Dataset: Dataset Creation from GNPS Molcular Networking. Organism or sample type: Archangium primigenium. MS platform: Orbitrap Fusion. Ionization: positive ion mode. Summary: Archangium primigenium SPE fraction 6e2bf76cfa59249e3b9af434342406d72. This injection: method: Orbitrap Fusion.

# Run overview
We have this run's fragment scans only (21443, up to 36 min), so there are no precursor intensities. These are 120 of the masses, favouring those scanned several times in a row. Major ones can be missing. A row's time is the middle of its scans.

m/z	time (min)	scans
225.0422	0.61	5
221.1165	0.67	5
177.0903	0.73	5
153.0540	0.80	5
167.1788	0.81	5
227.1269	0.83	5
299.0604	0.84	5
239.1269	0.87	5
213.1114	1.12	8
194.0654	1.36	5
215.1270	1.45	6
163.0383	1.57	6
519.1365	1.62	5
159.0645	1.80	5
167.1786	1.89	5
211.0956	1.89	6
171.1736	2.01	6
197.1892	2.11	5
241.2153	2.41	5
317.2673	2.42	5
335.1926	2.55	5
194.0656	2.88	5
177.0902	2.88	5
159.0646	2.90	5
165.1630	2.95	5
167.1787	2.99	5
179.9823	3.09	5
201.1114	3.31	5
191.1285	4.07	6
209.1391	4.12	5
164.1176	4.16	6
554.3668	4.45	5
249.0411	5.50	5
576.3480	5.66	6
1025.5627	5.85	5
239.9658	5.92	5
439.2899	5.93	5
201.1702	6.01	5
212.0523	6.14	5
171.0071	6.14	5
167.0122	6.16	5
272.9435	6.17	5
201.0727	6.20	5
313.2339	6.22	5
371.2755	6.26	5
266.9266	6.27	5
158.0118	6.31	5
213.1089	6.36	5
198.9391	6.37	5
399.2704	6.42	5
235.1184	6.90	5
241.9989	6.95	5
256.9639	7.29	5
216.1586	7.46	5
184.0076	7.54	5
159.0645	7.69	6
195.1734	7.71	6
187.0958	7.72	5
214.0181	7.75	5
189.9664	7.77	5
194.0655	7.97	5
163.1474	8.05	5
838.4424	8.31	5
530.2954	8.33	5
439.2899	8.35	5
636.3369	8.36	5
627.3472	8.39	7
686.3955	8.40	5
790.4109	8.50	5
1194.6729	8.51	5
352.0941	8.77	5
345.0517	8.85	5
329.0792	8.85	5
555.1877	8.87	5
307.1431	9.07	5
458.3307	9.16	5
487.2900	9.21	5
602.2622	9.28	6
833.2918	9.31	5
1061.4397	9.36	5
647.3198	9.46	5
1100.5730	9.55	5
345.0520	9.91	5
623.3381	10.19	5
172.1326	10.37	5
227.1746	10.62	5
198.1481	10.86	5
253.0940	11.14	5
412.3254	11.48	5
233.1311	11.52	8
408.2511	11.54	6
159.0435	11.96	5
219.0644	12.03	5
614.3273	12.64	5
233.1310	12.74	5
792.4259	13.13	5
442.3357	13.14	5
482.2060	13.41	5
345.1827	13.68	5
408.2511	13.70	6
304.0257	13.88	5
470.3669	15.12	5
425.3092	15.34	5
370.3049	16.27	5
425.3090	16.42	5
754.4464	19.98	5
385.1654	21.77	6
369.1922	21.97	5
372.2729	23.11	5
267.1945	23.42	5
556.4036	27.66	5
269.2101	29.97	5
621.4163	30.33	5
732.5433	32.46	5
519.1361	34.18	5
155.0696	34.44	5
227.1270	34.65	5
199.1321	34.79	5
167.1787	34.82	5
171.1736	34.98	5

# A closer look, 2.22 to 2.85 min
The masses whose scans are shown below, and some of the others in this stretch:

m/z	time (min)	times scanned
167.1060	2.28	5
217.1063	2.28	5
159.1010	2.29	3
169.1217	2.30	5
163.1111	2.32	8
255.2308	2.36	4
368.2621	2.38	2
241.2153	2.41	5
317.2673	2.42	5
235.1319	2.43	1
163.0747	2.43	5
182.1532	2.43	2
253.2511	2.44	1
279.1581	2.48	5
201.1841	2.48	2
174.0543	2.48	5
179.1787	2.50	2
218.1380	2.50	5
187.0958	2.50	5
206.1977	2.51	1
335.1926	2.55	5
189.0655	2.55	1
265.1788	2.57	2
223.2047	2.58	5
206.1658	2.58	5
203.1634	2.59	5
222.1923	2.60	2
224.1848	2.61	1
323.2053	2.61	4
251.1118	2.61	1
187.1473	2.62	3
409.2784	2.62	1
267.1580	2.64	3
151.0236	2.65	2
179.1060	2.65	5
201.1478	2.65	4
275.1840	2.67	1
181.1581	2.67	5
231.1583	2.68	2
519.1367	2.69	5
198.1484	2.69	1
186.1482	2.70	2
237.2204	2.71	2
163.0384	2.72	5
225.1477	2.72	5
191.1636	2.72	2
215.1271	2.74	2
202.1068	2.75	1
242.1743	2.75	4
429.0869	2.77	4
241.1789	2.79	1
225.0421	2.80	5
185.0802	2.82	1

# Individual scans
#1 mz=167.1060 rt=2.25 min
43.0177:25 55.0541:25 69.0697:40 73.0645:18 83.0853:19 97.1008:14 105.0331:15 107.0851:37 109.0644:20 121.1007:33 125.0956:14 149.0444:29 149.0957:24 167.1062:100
Ion formula C10H15O2+; adduct and structure open. (p = 1.00).
Assigned peaks:
- 167.1062 C10H15O2+ (precursor)
- 149.0957 C10H13O+
- 125.0956 C8H13O+
- 121.1007 C9H13+
- 109.0644 C7H9O+
- 107.0851 C8H11+
- 105.0331 C7H5O+
- 97.1008 C7H13+
- 83.0853 C6H11+
- 73.0645 C4H9O+
- 69.0697 C5H9+
- 55.0541 C4H7+
- 43.0177 C2H3O+

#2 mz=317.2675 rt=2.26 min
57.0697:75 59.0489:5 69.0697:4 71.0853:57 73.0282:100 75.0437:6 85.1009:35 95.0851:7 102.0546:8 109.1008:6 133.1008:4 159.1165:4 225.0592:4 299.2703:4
C18H37O4+; most likely C18H36O4 as [M+H]+. No structure assigned. (p = 0.95).
Assigned peaks:
- 133.1008 C10H13+
- 109.1008 C8H13+
- 95.0851 C7H11+
- 85.1009 C6H13+
- 75.0437 C3H7O2+
- 73.0282 C3H5O2+
- 71.0853 C5H11+
- 69.0697 C5H9+
- 59.0489 C3H7O+
- 57.0697 C4H9+

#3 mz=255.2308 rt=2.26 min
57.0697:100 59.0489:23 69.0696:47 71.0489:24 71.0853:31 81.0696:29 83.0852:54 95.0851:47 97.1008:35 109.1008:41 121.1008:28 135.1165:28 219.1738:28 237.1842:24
C16H31O2+; most likely C16H30O2 as [M+H]+. No structure assigned. (p = 0.92).
Assigned peaks:
- 135.1165 C10H15+
- 121.1008 C9H13+
- 109.1008 C8H13+
- 97.1008 C7H13+
- 95.0851 C7H11+
- 83.0852 C6H11+
- 81.0696 C6H9+
- 71.0853 C5H11+
- 71.0489 C4H7O+
- 69.0696 C5H9+
- 59.0489 C3H7O+
- 57.0697 C4H9+

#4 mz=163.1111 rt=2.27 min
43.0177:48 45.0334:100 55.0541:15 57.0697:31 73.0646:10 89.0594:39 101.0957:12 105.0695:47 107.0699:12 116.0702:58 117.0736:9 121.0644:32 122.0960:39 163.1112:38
Ion formula C11H15O+; adduct and structure open. (p = 0.99).
Assigned peaks:
- 163.1112 C11H15O+ (precursor)
- 121.0644 C8H9O+
- 105.0695 C8H9+
- 73.0646 C4H9O+
- 57.0697 C4H9+
- 55.0541 C4H7+
- 45.0334 C2H5O+
- 43.0177 C2H3O+

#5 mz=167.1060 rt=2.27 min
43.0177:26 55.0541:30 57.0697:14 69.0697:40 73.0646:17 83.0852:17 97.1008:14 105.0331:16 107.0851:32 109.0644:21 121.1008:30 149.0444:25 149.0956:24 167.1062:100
Ion formula C10H15O2+; adduct and structure open. (p = 1.00).
Assigned peaks:
- 167.1062 C10H15O2+ (precursor)
- 149.0956 C10H13O+
- 121.1008 C9H13+
- 109.0644 C7H9O+
- 107.0851 C8H11+
- 105.0331 C7H5O+
- 97.1008 C7H13+
- 83.0852 C6H11+
- 73.0646 C4H9O+
- 69.0697 C5H9+
- 57.0697 C4H9+
- 55.0541 C4H7+
- 43.0177 C2H3O+

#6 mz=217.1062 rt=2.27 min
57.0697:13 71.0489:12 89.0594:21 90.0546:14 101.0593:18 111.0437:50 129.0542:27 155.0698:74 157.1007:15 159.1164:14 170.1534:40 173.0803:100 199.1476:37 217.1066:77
C10H17O5+; most likely C10H16O5 as [M+H]+. No structure assigned. (p = 0.79).
Possible structures for C10H16O5 [M+H]+ (probability):
- Lactone G (AA-DEG), O=C1CCCCC(=O)OCCOCCO1 42%
- 1,2,7-trioxacyclotridecane-8,13-dione, O=C1CCCCC(=O)OOCCCCO1 6%
- other 52%
Assigned peaks:
- 217.1066 C10H17O5+ (precursor)
- 173.0803 C8H13O4+
- 155.0698 C8H11O3+
- 129.0542 C6H9O3+
- 111.0437 C6H7O2+
- 101.0593 C5H9O2+
- 89.0594 C4H9O2+
- 71.0489 C4H7O+
- 57.0697 C4H9+

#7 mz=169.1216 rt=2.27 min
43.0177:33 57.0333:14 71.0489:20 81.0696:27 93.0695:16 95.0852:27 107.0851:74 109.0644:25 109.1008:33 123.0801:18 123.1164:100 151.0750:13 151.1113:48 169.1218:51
C10H17O2+; most likely C10H16O2 as [M+H]+. No structure assigned. (p = 0.93).
Assigned peaks:
- 169.1218 C10H17O2+ (precursor)
- 151.1113 C10H15O+
- 123.1164 C9H15+
- 123.0801 C8H11O+
- 109.1008 C8H13+
- 109.0644 C7H9O+
- 107.0851 C8H11+
- 95.0852 C7H11+
- 93.0695 C7H9+
- 81.0696 C6H9+
- 71.0489 C4H7O+
- 57.0333 C3H5O+
- 43.0177 C2H3O+

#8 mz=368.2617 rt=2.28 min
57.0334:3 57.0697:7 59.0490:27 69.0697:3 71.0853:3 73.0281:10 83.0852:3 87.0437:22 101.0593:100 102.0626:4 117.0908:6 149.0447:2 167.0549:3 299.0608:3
C17H38NO7+; most likely C17H34O7 as [M+NH4]+. No structure assigned. (p = 0.93).
Assigned peaks:
- 117.0908 C6H13O2+
- 101.0593 C5H9O2+
- 87.0437 C4H7O2+
- 73.0281 C3H5O2+
- 59.0490 C3H7O+
- 57.0697 C4H9+

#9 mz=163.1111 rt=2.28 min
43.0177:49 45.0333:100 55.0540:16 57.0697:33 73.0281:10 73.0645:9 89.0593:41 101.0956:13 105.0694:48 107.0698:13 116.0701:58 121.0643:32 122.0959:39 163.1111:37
Ion formula C11H15O+; adduct and structure open. (p = 0.99).
Assigned peaks:
- 163.1111 C11H15O+ (precursor)
- 121.0643 C8H9O+
- 105.0694 C8H9+
- 73.0645 C4H9O+
- 57.0697 C4H9+
- 55.0540 C4H7+
- 45.0333 C2H5O+
- 43.0177 C2H3O+

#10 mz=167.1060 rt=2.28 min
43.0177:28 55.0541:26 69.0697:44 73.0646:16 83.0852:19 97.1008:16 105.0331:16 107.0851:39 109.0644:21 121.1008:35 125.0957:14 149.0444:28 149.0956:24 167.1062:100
Ion formula C10H15O2+; adduct and structure open. (p = 1.00).
Assigned peaks:
- 167.1062 C10H15O2+ (precursor)
- 149.0956 C10H13O+
- 125.0957 C8H13O+
- 121.1008 C9H13+
- 109.0644 C7H9O+
- 107.0851 C8H11+
- 105.0331 C7H5O+
- 97.1008 C7H13+
- 83.0852 C6H11+
- 73.0646 C4H9O+
- 69.0697 C5H9+
- 55.0541 C4H7+
- 43.0177 C2H3O+

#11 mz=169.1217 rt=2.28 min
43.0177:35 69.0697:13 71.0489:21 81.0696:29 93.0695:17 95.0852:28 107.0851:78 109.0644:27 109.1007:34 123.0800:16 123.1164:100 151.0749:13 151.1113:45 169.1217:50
C10H17O2+; most likely C10H16O2 as [M+H]+. No structure assigned. (p = 0.94).
Assigned peaks:
- 169.1217 C10H17O2+ (precursor)
- 151.1113 C10H15O+
- 123.1164 C9H15+
- 123.0800 C8H11O+
- 109.1007 C8H13+
- 109.0644 C7H9O+
- 107.0851 C8H11+
- 95.0852 C7H11+
- 93.0695 C7H9+
- 81.0696 C6H9+
- 71.0489 C4H7O+
- 69.0697 C5H9+
- 43.0177 C2H3O+

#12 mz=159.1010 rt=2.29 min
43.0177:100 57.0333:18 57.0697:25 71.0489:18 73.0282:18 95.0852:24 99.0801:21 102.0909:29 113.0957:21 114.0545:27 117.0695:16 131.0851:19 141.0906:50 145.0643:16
C8H15O3+; most likely C8H14O3 as [M+H]+. No structure assigned. (p = 0.99).
Assigned peaks:
- 141.0906 C8H13O2+
- 113.0957 C7H13O+
- 99.0801 C6H11O+
- 95.0852 C7H11+
- 73.0282 C3H5O2+
- 71.0489 C4H7O+
- 57.0697 C4H9+
- 57.0333 C3H5O+
- 43.0177 C2H3O+

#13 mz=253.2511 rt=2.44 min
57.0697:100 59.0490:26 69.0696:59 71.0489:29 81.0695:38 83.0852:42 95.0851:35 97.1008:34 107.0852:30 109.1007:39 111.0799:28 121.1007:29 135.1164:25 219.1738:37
Fragments with one fitting formula: 111.0799 C7H11O+, 109.1007 C8H13+, 97.1008 C7H13+, 95.0851 C7H11+, 83.0852 C6H11+, 81.0695 C6H9+, 71.0489 C4H7O+, 69.0696 C5H9+, 59.0490 C3H7O+, 57.0697 C4H9+. No formula scored well. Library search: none.

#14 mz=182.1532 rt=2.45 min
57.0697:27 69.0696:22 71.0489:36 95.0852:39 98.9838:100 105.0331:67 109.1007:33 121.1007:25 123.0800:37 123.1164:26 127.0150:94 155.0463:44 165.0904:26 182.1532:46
C11H20NO+; most likely C11H16O as [M+NH4]+. No structure assigned. (p = 0.87).
Assigned peaks:
- 182.1532 C11H20NO+ (precursor)
- 123.1164 C9H15+
- 123.0800 C8H11O+
- 121.1007 C9H13+
- 109.1007 C8H13+
- 95.0852 C7H11+
- 71.0489 C4H7O+
- 69.0696 C5H9+
- 57.0697 C4H9+

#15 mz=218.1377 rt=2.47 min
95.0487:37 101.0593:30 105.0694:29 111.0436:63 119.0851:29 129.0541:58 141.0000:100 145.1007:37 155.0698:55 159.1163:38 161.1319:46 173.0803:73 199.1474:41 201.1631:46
C10H20NO4+; most likely C10H16O4 as [M+NH4]+. No structure assigned. (p = 0.99).
Assigned peaks:
- 173.0803 C8H13O4+
- 155.0698 C8H11O3+
- 129.0541 C6H9O3+
- 119.0851 C9H11+
- 111.0436 C6H7O2+
- 105.0694 C8H9+
- 101.0593 C5H9O2+
- 95.0487 C6H7O+

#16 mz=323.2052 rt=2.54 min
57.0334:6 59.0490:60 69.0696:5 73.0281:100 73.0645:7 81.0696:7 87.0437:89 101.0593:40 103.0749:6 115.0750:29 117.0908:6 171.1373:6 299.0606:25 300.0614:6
C15H31O7+; most likely C15H30O7 as [M+H]+. No structure assigned. (p = 0.93).
Assigned peaks:
- 171.1373 C10H19O2+
- 117.0908 C6H13O2+
- 115.0750 C6H11O2+
- 103.0749 C5H11O2+
- 101.0593 C5H9O2+
- 87.0437 C4H7O2+
- 81.0696 C6H9+
- 73.0645 C4H9O+
- 73.0281 C3H5O2+
- 69.0696 C5H9+
- 59.0490 C3H7O+
- 57.0334 C3H5O+

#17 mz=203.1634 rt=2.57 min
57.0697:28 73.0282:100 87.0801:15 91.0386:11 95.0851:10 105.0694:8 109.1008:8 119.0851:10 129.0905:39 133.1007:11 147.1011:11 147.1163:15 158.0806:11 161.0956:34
C11H23O3+; most likely C11H22O3 as [M+H]+. No structure assigned. (p = 0.98).
Assigned peaks:
- 147.1011 C7H15O3+
- 133.1007 C10H13+
- 129.0905 C7H13O2+
- 119.0851 C9H11+
- 109.1008 C8H13+
- 105.0694 C8H9+
- 95.0851 C7H11+
- 91.0386 C3H7O3+
- 87.0801 C5H11O+
- 73.0282 C3H5O2+
- 57.0697 C4H9+

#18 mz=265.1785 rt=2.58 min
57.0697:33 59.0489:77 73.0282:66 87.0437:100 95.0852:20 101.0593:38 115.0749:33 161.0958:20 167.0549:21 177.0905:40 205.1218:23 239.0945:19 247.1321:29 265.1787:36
Ion formula C16H25O3+; adduct and structure open. (p = 0.97).
Assigned peaks:
- 265.1787 C16H25O3+ (precursor)
- 205.1218 C13H17O2+
- 177.0905 C11H13O2+
- 161.0958 C11H13O+
- 115.0749 C6H11O2+
- 101.0593 C5H9O2+
- 95.0852 C7H11+
- 87.0437 C4H7O2+
- 73.0282 C3H5O2+
- 59.0489 C3H7O+
- 57.0697 C4H9+

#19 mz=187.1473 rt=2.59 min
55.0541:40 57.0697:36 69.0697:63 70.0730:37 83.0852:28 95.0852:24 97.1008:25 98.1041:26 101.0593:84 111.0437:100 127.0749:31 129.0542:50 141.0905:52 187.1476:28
Ion formula C14H19+; adduct and structure open. Another ion of the same compound would help confirm this. Much of the strong signal is not assigned to this ion.

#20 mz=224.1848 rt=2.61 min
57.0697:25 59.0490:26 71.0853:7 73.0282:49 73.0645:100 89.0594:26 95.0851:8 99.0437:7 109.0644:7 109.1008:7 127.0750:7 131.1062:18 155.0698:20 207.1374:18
C10H26NO4+; most likely C10H22O4 as [M+NH4]+. No structure assigned. (p = 0.99). Class: Organooxygen compounds.
Assigned peaks:
- 131.1062 C7H15O2+
- 109.1008 C8H13+
- 109.0644 C7H9O+
- 99.0437 C5H7O2+
- 95.0851 C7H11+
- 89.0594 C4H9O2+
- 73.0645 C4H9O+
- 73.0282 C3H5O2+
- 71.0853 C5H11+
- 59.0490 C3H7O+
- 57.0697 C4H9+

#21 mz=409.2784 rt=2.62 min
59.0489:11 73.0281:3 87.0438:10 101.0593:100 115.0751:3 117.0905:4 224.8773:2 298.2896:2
C20H41O8+; most likely C20H40O8 as [M+H]+. No structure assigned. (p = 0.78).
Assigned peaks:
- 101.0593 C5H9O2+
- 87.0438 C4H7O2+
- 59.0489 C3H7O+

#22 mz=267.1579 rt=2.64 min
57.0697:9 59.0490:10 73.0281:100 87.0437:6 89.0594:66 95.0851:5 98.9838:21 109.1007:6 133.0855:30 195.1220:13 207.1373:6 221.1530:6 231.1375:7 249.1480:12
Ion formula C15H23O4+; adduct and structure open. (p = 1.00).
Assigned peaks:
- 249.1480 C15H21O3+
- 231.1375 C15H19O2+
- 221.1530 C14H21O2+
- 207.1373 C13H19O2+
- 109.1007 C8H13+
- 95.0851 C7H11+
- 87.0437 C4H7O2+
- 73.0281 C3H5O2+
- 59.0490 C3H7O+
- 57.0697 C4H9+

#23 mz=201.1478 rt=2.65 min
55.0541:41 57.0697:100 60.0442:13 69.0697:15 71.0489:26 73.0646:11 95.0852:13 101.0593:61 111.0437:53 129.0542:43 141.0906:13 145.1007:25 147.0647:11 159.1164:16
Ion formula C11H21O3+; adduct and structure open. (p = 0.97).
Assigned peaks:
- 141.0906 C8H13O2+
- 129.0542 C6H9O3+
- 101.0593 C5H9O2+
- 95.0852 C7H11+
- 73.0646 C4H9O+
- 71.0489 C4H7O+
- 69.0697 C5H9+
- 57.0697 C4H9+
- 55.0541 C4H7+

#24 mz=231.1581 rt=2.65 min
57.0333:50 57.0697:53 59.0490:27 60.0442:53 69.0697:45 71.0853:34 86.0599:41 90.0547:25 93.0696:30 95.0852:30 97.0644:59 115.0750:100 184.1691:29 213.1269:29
C12H23O4+; most likely C12H22O4 as [M+H]+. No structure assigned. (p = 0.94).
Assigned peaks:
- 115.0750 C6H11O2+
- 97.0644 C6H9O+
- 95.0852 C7H11+
- 93.0696 C7H9+
- 71.0853 C5H11+
- 69.0697 C5H9+
- 59.0490 C3H7O+
- 57.0697 C4H9+
- 57.0333 C3H5O+

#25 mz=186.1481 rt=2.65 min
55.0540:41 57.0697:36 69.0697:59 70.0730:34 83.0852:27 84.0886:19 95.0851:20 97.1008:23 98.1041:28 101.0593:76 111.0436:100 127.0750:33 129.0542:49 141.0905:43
C10H20NO2+; most likely C10H16O2 as [M+NH4]+. No structure assigned. (p = 0.97).
Assigned peaks:
- 141.0905 C8H13O2+
- 127.0750 C7H11O2+
- 101.0593 C5H9O2+
- 97.1008 C7H13+
- 95.0851 C7H11+
- 83.0852 C6H11+
- 69.0697 C5H9+
- 57.0697 C4H9+
- 55.0540 C4H7+

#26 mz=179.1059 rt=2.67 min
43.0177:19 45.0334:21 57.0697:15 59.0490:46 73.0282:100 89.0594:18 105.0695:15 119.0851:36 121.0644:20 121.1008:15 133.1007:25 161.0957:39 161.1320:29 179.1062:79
Ion formula C11H15O2+; adduct and structure open. (p = 1.00).
Assigned peaks:
- 179.1062 C11H15O2+ (precursor)
- 161.0957 C11H13O+
- 133.1007 C10H13+
- 121.1008 C9H13+
- 121.0644 C8H9O+
- 119.0851 C9H11+
- 105.0695 C8H9+
- 73.0282 C3H5O2+
- 59.0490 C3H7O+
- 57.0697 C4H9+
- 45.0334 C2H5O+
- 43.0177 C2H3O+

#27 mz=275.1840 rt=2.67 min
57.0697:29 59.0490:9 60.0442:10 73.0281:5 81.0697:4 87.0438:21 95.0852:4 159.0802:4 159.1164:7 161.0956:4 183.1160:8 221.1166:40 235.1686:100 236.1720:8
Fragments with one fitting formula: 159.1164 C12H15+, 87.0438 C4H7O2+, 60.0442 C2H6NO+, 59.0490 C3H7O+, 57.0697 C4H9+. No formula scored well. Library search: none.

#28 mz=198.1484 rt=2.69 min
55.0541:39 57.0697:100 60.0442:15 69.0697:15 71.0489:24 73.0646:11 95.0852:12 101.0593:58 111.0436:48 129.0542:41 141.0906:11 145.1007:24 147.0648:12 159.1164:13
Ion formula C11H20NO2+; adduct and structure open. (p = 0.96).
Assigned peaks:
- 145.1007 C11H13+
- 141.0906 C8H13O2+
- 111.0436 C6H7O2+
- 101.0593 C5H9O2+
- 95.0852 C7H11+
- 73.0646 C4H9O+
- 71.0489 C4H7O+
- 69.0697 C5H9+
- 57.0697 C4H9+
- 55.0541 C4H7+

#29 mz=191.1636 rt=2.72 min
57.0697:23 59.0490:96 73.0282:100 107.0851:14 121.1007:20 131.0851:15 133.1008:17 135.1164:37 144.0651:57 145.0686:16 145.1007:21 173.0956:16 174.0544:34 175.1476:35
Best ion formula, uncertain: C10H23O3+. This spectrum alone may not be enough to confirm it.

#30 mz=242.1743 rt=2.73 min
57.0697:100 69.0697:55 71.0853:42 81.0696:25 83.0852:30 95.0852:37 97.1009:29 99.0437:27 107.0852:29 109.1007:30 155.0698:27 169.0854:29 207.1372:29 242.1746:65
Ion formula C13H24NO3+; adduct and structure open. (p = 0.98).
Assigned peaks:
- 242.1746 C13H24NO3+ (precursor)
- 207.1372 C13H19O2+
- 169.0854 C9H13O3+
- 155.0698 C8H11O3+
- 109.1007 C8H13+
- 107.0852 C8H11+
- 99.0437 C5H7O2+
- 97.1009 C7H13+
- 95.0852 C7H11+
- 83.0852 C6H11+
- 81.0696 C6H9+
- 71.0853 C5H11+
- 69.0697 C5H9+
- 57.0697 C4H9+

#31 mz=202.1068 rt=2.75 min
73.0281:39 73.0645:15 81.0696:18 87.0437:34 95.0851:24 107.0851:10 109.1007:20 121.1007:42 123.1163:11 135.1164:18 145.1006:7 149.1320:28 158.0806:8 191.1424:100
Best ion formula, uncertain: C9H16NO4+. Another ion of the same compound would help confirm this.

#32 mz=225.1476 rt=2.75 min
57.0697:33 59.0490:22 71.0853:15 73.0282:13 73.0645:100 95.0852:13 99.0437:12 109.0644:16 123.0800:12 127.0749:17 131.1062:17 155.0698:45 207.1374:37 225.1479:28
Ion formula C13H21O3+; adduct and structure open. (p = 1.00).
Assigned peaks:
- 225.1479 C13H21O3+ (precursor)
- 207.1374 C13H19O2+
- 155.0698 C8H11O3+
- 131.1062 C7H15O2+
- 127.0749 C7H11O2+
- 123.0800 C8H11O+
- 109.0644 C7H9O+
- 99.0437 C5H7O2+
- 95.0852 C7H11+
- 73.0645 C4H9O+
- 73.0282 C3H5O2+
- 71.0853 C5H11+
- 59.0490 C3H7O+
- 57.0697 C4H9+

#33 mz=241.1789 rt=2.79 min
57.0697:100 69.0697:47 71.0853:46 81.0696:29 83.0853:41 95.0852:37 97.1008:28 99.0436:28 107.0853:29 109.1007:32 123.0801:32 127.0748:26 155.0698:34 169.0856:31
Ion formula C14H25O3+; adduct and structure open. (p = 1.00).
Assigned peaks:
- 169.0856 C9H13O3+
- 155.0698 C8H11O3+
- 127.0748 C7H11O2+
- 123.0801 C8H11O+
- 109.1007 C8H13+
- 107.0853 C8H11+
- 99.0436 C5H7O2+
- 97.1008 C7H13+
- 95.0852 C7H11+
- 83.0853 C6H11+
- 81.0696 C6H9+
- 71.0853 C5H11+
- 69.0697 C5H9+
- 57.0697 C4H9+

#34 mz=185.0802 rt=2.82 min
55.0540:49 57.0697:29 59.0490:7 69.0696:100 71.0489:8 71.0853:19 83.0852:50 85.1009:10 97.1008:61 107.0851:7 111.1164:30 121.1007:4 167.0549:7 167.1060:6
C9H13O4+; most likely C9H12O4 as [M+H]+. No structure assigned. (p = 0.88).
Assigned peaks:
- 107.0851 C8H11+
- 97.1008 C7H13+
- 85.1009 C6H13+
- 83.0852 C6H11+
- 71.0853 C5H11+
- 71.0489 C4H7O+
- 69.0696 C5H9+
- 59.0490 C3H7O+
- 57.0697 C4H9+
- 55.0540 C4H7+

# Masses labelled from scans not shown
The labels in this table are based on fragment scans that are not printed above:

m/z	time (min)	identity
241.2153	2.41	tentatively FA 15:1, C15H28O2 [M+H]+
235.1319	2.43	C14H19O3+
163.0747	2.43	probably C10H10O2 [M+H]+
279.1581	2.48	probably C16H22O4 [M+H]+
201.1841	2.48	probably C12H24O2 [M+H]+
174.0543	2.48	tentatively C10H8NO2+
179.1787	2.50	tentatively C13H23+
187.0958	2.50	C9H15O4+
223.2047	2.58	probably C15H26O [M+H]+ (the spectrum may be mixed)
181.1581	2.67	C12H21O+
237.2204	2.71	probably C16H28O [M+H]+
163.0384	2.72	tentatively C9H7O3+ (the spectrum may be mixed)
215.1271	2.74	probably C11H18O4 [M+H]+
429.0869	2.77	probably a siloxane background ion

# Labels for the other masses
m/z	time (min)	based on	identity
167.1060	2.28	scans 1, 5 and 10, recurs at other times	C10H15O2+ (perhaps background, or a peak's tail)
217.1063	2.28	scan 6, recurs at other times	probably C10H16O5 [M+H]+ (perhaps background, or a peak's tail)
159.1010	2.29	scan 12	probably C8H14O3 [M+H]+
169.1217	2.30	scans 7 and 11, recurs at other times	probably C10H16O2 [M+H]+ (perhaps background, or a peak's tail)
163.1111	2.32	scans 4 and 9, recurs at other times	C11H15O+ (perhaps background, or a peak's tail)
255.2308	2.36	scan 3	probably C16H30O2 [M+H]+
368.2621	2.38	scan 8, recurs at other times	probably C17H34O7 [M+NH4]+ (perhaps background, or a peak's tail)
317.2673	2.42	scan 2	probably C18H36O4 [M+H]+
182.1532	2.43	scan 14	probably C11H16O [M+NH4]+
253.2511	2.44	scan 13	unknown
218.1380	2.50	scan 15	probably C10H16O4 [M+NH4]+
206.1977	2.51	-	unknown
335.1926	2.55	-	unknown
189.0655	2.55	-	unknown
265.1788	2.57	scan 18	C16H25O3+
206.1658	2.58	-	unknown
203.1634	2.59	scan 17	probably C11H22O3 [M+H]+
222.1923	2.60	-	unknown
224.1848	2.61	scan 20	probably C10H22O4 [M+NH4]+
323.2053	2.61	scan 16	probably C15H30O7 [M+H]+
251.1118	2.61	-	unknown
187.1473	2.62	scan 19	probably C14H19+ (the spectrum may be mixed)
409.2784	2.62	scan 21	probably C20H40O8 [M+H]+
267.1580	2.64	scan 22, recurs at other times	C15H23O4+ (perhaps background, or a peak's tail)
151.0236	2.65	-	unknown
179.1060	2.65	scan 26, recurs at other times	C11H15O2+ (perhaps background, or a peak's tail)
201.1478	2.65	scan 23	C11H21O3+
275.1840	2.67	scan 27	unknown
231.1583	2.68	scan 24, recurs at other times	probably C12H22O4 [M+H]+ (perhaps background, or a peak's tail)
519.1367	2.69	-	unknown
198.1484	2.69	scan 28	C11H20NO2+
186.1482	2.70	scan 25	probably C10H16O2 [M+NH4]+
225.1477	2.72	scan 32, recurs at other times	C13H21O3+ (perhaps background, or a peak's tail)
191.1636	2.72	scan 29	tentatively C10H23O3+
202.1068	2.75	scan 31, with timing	probably [M+NH4]+ of the molecule that gives 185.0802 (C9H12O4)
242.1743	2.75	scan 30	C13H24NO3+
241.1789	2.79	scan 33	C14H25O3+
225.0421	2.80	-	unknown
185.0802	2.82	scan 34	probably C9H12O4 [M+H]+

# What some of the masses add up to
- At 2.82 min, 2 masses probably come from one molecule, C9H12O4: 185.0802 [M+H]+ and 202.1068 [M+NH4]+.